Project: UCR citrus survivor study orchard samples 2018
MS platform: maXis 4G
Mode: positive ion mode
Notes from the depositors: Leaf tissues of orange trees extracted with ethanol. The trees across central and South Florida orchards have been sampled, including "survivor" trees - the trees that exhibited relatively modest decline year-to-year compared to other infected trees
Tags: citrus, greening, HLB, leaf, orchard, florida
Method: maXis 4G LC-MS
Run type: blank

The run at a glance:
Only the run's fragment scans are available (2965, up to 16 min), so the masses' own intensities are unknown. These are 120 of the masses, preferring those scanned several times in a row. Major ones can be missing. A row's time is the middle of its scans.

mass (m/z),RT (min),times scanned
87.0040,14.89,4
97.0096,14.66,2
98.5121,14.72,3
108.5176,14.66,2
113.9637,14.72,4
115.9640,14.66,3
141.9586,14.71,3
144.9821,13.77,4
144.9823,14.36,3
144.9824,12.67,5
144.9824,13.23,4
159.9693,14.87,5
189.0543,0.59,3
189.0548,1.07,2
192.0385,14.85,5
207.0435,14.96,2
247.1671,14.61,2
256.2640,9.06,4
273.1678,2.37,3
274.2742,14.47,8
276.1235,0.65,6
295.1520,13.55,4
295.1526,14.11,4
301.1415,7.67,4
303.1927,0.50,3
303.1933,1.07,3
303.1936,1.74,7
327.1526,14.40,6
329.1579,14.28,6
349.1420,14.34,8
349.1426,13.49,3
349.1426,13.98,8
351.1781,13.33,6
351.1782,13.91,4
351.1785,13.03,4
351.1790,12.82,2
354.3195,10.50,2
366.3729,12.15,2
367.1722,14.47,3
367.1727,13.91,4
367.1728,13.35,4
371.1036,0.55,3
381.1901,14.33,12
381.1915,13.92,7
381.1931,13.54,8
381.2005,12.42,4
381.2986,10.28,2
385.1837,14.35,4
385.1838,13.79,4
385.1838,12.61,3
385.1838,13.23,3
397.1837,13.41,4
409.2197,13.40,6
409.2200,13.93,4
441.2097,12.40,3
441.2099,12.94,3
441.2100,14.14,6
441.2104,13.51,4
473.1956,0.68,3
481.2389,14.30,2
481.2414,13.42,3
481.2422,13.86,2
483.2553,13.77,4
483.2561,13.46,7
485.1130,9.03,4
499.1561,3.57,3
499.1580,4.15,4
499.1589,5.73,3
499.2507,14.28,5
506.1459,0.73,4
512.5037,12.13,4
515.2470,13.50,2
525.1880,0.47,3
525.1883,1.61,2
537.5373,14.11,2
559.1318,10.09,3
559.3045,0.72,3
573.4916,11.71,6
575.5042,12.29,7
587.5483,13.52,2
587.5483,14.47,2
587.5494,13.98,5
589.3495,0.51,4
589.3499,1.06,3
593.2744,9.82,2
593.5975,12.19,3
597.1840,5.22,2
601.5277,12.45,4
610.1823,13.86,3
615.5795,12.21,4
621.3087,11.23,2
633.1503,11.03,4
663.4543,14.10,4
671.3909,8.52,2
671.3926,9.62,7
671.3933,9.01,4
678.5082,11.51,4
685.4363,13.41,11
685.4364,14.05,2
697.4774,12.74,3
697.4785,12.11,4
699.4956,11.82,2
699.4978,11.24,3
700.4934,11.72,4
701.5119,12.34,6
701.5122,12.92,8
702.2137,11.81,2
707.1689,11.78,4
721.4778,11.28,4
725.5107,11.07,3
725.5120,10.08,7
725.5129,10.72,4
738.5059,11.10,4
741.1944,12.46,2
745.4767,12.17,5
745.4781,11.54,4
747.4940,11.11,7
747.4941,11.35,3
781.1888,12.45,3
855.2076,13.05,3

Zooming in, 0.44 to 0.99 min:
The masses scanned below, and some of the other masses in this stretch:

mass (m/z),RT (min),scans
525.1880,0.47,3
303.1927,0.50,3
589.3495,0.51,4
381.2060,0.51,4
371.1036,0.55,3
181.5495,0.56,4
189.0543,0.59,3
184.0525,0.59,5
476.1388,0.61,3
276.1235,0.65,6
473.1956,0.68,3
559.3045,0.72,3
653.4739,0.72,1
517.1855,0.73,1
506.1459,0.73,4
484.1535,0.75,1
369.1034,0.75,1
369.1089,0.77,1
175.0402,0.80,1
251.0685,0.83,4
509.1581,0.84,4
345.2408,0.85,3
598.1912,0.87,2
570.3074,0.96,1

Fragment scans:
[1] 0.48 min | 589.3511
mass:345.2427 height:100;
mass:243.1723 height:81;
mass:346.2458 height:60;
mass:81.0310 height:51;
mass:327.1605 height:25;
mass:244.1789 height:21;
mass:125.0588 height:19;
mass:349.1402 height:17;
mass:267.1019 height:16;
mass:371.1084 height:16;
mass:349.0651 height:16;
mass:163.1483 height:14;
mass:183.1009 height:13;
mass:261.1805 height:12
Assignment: By mass alone: 163.1483 C12H19+.

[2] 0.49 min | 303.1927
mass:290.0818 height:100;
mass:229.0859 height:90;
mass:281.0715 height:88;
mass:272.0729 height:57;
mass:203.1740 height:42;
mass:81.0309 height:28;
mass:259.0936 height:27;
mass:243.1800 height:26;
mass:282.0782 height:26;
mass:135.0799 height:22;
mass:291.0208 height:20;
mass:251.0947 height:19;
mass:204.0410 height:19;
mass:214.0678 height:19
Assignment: Unknown.

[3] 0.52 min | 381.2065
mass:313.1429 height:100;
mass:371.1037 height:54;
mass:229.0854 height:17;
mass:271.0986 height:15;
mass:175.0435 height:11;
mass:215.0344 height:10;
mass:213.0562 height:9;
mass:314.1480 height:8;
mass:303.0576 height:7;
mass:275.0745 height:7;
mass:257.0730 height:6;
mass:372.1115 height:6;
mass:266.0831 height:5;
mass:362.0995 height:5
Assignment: Ion formula probably C24H29O4+.
Ranked candidates for C24H28O4 [M+H]+: Ponfolin, C=CC(C)(C)Oc1c2c(c(C(C)(C)C=C)c3oc(=O)ccc13)OC(C)(C)C=C2: 0.18; Kinocoumarin, C=CC(C)(C)C1=Cc2c(c(C(C)(C)C=C)c3oc(=O)ccc3c2O)OC1(C)C: 0.03; none of these: 0.79
Assigned peaks: 215.0344: C12H7O4+; 229.0854: C14H13O3+; 313.1429: C19H21O4+

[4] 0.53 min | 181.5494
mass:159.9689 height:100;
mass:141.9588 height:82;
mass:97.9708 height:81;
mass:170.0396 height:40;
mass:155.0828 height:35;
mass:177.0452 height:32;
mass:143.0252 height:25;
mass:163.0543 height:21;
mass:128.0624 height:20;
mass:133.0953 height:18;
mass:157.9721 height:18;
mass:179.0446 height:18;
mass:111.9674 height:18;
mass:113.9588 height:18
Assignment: Reads as inorganic or metal-containing ion. A better scan would help confirm this.

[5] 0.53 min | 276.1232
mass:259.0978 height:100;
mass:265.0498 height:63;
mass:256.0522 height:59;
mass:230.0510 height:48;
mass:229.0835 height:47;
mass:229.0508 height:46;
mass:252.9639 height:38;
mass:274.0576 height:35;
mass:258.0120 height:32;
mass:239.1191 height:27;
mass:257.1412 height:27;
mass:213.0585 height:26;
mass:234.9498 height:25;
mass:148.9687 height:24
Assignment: Ion formula probably C15H18NO4+. A better scan would help confirm this. Much of the strong signal is not assigned to this ion.

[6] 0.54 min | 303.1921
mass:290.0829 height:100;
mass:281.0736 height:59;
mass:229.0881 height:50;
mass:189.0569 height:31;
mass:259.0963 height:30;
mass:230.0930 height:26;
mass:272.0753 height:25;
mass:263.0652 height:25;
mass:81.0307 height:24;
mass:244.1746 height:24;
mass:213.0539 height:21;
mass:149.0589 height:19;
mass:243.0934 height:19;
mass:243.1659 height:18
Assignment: Unassigned.

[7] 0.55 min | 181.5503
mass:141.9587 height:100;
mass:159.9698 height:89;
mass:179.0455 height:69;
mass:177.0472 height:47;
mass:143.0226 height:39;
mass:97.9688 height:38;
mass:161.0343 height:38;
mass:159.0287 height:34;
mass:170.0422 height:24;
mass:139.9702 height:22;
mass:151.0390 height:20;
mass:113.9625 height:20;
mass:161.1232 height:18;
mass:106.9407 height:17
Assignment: Reads as inorganic or metal-containing ion. A better scan would help confirm this.

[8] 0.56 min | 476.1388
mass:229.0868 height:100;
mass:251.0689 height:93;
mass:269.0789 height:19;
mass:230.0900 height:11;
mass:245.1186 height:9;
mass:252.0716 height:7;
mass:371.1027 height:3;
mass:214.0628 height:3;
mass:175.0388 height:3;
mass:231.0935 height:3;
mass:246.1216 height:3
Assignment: Unknown.

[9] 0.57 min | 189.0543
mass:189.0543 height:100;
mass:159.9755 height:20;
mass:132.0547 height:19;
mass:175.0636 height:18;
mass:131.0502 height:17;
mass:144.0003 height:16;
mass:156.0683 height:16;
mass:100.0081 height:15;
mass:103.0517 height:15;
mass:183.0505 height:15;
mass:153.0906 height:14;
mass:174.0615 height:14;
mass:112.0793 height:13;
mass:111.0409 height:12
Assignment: Ion formula probably C11H9O3+. A better scan would help confirm this. Much of the strong signal is not assigned to this ion.

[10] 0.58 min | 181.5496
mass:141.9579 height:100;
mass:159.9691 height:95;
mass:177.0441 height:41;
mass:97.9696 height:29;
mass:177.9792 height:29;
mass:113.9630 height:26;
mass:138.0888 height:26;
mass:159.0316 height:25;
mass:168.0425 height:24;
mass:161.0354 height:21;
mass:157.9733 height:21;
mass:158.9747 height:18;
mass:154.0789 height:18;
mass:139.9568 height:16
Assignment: Reads as inorganic or metal-containing ion. A better scan would help confirm this.

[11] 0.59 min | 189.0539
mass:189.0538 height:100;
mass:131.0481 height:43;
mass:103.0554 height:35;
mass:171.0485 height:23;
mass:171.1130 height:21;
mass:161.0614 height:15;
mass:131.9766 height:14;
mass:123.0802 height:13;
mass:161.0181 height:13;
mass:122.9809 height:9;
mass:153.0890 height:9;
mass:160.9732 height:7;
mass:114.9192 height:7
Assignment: Ion formula probably C11H9O3+. A better scan would help confirm this.

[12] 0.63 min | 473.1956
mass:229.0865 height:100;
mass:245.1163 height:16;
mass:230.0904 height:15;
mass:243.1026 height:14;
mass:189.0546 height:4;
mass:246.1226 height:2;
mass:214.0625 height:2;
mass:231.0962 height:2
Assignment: Ion formula probably C29H29O6+.
Assigned peaks: 229.0865: C14H13O3+; 243.1026: C15H15O3+; 245.1163: C15H17O3+

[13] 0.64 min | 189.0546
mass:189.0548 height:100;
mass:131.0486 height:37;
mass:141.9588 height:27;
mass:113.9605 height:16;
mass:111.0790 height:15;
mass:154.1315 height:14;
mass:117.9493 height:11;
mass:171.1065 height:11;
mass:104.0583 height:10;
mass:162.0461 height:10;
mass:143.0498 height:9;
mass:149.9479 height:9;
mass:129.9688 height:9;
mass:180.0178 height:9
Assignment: Ion formula probably C11H9O3+.

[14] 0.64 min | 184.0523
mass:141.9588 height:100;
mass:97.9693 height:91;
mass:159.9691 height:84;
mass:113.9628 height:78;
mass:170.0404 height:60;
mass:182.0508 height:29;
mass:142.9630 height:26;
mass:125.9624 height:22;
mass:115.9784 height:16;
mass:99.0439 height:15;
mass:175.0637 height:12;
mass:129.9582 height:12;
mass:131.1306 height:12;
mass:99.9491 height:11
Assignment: No confident match or formula.

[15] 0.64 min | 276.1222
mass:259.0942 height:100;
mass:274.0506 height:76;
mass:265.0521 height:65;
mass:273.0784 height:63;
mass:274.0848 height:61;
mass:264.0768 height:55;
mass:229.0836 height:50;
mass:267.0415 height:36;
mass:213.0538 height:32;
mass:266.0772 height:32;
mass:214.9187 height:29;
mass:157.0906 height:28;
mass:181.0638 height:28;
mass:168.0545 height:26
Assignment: The ion is C15H18NO4+. A better scan would help confirm this. Much of the strong signal is not assigned to this ion.

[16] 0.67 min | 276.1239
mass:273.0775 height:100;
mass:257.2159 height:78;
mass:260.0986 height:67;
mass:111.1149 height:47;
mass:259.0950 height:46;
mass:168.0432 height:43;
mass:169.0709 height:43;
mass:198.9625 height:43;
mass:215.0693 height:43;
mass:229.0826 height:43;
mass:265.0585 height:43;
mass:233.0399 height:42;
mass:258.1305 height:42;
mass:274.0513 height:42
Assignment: Ion formula probably C15H18NO4+. A better scan would help confirm this. Much of the strong signal is not assigned to this ion.

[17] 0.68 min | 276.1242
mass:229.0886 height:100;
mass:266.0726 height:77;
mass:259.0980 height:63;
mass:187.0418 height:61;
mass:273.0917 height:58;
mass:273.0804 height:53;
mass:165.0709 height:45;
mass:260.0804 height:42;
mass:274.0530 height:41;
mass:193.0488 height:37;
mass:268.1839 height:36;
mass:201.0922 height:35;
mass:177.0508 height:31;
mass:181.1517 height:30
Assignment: Ion formula probably C15H18NO4+. A better scan would help confirm this. Much of the strong signal is not assigned to this ion.

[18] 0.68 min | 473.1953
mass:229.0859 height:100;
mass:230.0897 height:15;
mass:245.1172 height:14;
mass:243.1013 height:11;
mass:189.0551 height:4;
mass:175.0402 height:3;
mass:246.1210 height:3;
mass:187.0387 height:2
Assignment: Ion formula probably C29H29O6+.
Assigned peaks: 189.0551: C11H9O3+; 229.0859: C14H13O3+; 243.1013: C15H15O3+; 245.1172: C15H17O3+

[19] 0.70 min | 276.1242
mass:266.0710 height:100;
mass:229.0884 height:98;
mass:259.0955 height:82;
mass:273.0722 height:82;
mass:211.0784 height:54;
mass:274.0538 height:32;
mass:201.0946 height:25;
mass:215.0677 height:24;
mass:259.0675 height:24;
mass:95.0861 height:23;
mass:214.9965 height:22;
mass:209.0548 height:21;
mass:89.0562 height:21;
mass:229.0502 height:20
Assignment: Ion formula probably C15H18NO4+. A better scan would help confirm this. Much of the strong signal is not assigned to this ion.

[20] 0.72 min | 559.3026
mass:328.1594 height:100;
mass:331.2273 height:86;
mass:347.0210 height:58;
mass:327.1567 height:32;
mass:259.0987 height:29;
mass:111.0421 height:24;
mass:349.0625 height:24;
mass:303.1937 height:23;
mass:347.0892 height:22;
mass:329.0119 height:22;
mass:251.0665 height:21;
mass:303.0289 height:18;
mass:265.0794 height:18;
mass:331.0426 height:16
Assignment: Unassigned.

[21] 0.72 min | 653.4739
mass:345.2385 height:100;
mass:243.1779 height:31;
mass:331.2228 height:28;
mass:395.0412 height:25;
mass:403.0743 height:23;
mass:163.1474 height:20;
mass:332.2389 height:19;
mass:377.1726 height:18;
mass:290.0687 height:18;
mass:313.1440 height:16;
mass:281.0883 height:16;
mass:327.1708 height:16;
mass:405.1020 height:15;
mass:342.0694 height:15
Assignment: By mass alone: 163.1474 C12H19+.

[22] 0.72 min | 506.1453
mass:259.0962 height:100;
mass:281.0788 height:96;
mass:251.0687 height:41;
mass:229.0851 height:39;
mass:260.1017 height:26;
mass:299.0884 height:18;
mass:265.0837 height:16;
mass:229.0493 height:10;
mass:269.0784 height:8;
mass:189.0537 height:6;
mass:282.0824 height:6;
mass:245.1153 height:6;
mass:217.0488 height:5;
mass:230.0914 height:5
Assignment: Formula candidates: C22H29NNaO9S+, score 0.18.

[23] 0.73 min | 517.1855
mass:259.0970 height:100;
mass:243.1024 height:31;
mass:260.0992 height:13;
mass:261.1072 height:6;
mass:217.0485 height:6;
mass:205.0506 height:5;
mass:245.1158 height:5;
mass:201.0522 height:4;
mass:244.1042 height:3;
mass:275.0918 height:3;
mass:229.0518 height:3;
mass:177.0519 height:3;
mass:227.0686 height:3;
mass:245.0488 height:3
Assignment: Ion formula probably C30H29O8+.
Assigned peaks: 217.0485: C12H9O4+; 243.1024: C15H15O3+; 245.1158: C15H17O3+; 259.0970: C15H15O4+

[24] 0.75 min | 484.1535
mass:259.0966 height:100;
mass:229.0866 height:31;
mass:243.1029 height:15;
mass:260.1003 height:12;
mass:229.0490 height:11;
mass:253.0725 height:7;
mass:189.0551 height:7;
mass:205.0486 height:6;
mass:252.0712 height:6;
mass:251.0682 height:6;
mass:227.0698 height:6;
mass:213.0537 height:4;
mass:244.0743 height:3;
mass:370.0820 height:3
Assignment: Formula candidates: C24H26N3O6S+, score 0.15.

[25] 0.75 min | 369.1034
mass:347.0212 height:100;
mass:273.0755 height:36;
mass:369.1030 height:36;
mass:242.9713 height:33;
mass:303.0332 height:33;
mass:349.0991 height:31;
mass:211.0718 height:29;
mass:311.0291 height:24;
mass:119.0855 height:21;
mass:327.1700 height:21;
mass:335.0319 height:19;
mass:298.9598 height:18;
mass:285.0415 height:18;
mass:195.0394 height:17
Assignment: By mass alone: 119.0855 C9H11+.

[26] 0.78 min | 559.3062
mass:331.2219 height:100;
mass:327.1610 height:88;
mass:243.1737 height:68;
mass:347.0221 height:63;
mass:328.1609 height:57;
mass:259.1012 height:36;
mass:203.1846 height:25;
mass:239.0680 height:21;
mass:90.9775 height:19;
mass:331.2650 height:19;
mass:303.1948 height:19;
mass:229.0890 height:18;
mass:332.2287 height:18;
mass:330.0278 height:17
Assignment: Not annotated.

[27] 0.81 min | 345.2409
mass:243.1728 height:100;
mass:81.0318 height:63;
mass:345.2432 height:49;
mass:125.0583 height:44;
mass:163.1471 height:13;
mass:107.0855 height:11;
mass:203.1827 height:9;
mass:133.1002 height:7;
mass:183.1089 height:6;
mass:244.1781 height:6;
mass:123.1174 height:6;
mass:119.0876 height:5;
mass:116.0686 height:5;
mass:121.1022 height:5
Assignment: Likely formula C20H34O3 ([M+Na]+, ion C20H34NaO3+).
Ranked candidates for C20H34O3 [M+Na]+: CC(C)CC(=O)OC1CC2(C)OC(C)(C)C1CC1C(C)CCC12: 0.11; CC1=CCC2(C)CCC(O)(C(C)C)C2C(OC(=O)CC(C)C)C1: 0.05; CCC(C)C(=O)OC(C)(C)C12CC3CC(C1)C(C(C)(C)O)(C3)C2: 0.04; none of these: 0.80
Assigned peaks: 81.0318: C3H6NaO+; 107.0855: C8H11+; 123.1174: C9H15+; 133.1002: C10H13+; 163.1471: C12H19+; 345.2432: C20H34NaO3+ precursor

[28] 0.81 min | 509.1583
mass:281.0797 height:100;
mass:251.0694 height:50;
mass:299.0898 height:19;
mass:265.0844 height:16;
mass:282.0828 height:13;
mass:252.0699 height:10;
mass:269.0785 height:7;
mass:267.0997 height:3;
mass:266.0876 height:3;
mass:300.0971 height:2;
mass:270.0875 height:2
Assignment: Formula candidates: C23H29N2O9S+, score 0.13.

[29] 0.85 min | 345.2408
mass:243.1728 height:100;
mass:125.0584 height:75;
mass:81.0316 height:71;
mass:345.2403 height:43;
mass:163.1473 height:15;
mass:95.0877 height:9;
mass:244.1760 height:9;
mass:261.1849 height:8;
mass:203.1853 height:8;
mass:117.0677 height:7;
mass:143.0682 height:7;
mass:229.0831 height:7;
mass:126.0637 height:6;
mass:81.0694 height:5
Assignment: Likely formula C20H34O3 ([M+Na]+, ion C20H34NaO3+).
Ranked candidates for C20H34O3 [M+Na]+: CC(C)CC(=O)OC1CC2(C)OC(C)(C)C1CC1C(C)CCC12: 0.11; CC1=CCC2(C)CCC(O)(C(C)C)C2C(OC(=O)CC(C)C)C1: 0.05; CCC(C)C(=O)OC(C)(C)C12CC3CC(C1)C(C(C)(C)O)(C3)C2: 0.04; none of these: 0.80
Assigned peaks: 81.0316: C3H6NaO+; 81.0694: C6H9+; 143.0682: C5H12NaO3+; 163.1473: C12H19+; 261.1849: C17H25O2+; 345.2403: C20H34NaO3+ precursor

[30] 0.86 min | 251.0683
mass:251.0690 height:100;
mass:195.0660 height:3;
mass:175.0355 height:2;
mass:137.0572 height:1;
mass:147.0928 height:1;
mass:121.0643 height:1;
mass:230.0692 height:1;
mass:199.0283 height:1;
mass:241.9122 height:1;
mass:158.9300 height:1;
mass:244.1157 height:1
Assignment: The ion is C14H12NaO3+. Another ion of the same compound would help confirm this.

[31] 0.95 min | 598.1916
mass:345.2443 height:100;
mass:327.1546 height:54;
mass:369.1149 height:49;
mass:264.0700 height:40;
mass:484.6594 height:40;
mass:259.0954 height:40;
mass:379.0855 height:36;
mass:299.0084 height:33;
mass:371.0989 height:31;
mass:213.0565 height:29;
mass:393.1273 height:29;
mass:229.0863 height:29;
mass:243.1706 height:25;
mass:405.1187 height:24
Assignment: Unknown.

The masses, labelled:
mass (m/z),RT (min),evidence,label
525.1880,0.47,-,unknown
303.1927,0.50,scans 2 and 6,unknown
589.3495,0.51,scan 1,unknown
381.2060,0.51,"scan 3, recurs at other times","tentatively C24H29O4+ (perhaps background, or a peak's tail)"
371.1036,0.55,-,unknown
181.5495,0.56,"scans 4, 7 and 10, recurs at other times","probably an inorganic or metal-containing ion (perhaps background, or a peak's tail)"
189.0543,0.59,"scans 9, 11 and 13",tentatively C11H9O3+ (the spectrum may be mixed)
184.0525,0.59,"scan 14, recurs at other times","unknown (perhaps background, or a peak's tail)"
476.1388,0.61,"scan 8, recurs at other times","unknown (perhaps background, or a peak's tail)"
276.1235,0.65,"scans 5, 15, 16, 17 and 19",tentatively C15H18NO4+ (the spectrum may be mixed)
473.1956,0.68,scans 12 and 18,tentatively C29H29O6+
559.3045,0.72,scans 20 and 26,unknown
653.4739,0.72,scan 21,unknown
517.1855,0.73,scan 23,tentatively C30H29O8+
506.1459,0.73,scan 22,unknown
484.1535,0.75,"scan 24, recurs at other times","unknown (perhaps background, or a peak's tail)"
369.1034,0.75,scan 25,unknown
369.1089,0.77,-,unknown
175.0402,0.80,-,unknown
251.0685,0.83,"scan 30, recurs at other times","probably C14H12NaO3+ (perhaps background, or a peak's tail)"
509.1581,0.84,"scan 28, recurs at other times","unknown (perhaps background, or a peak's tail)"
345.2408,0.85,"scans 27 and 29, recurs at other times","probably C20H34O3 [M+Na]+ (perhaps background, or a peak's tail)"
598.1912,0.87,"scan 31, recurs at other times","unknown (perhaps background, or a peak's tail)"
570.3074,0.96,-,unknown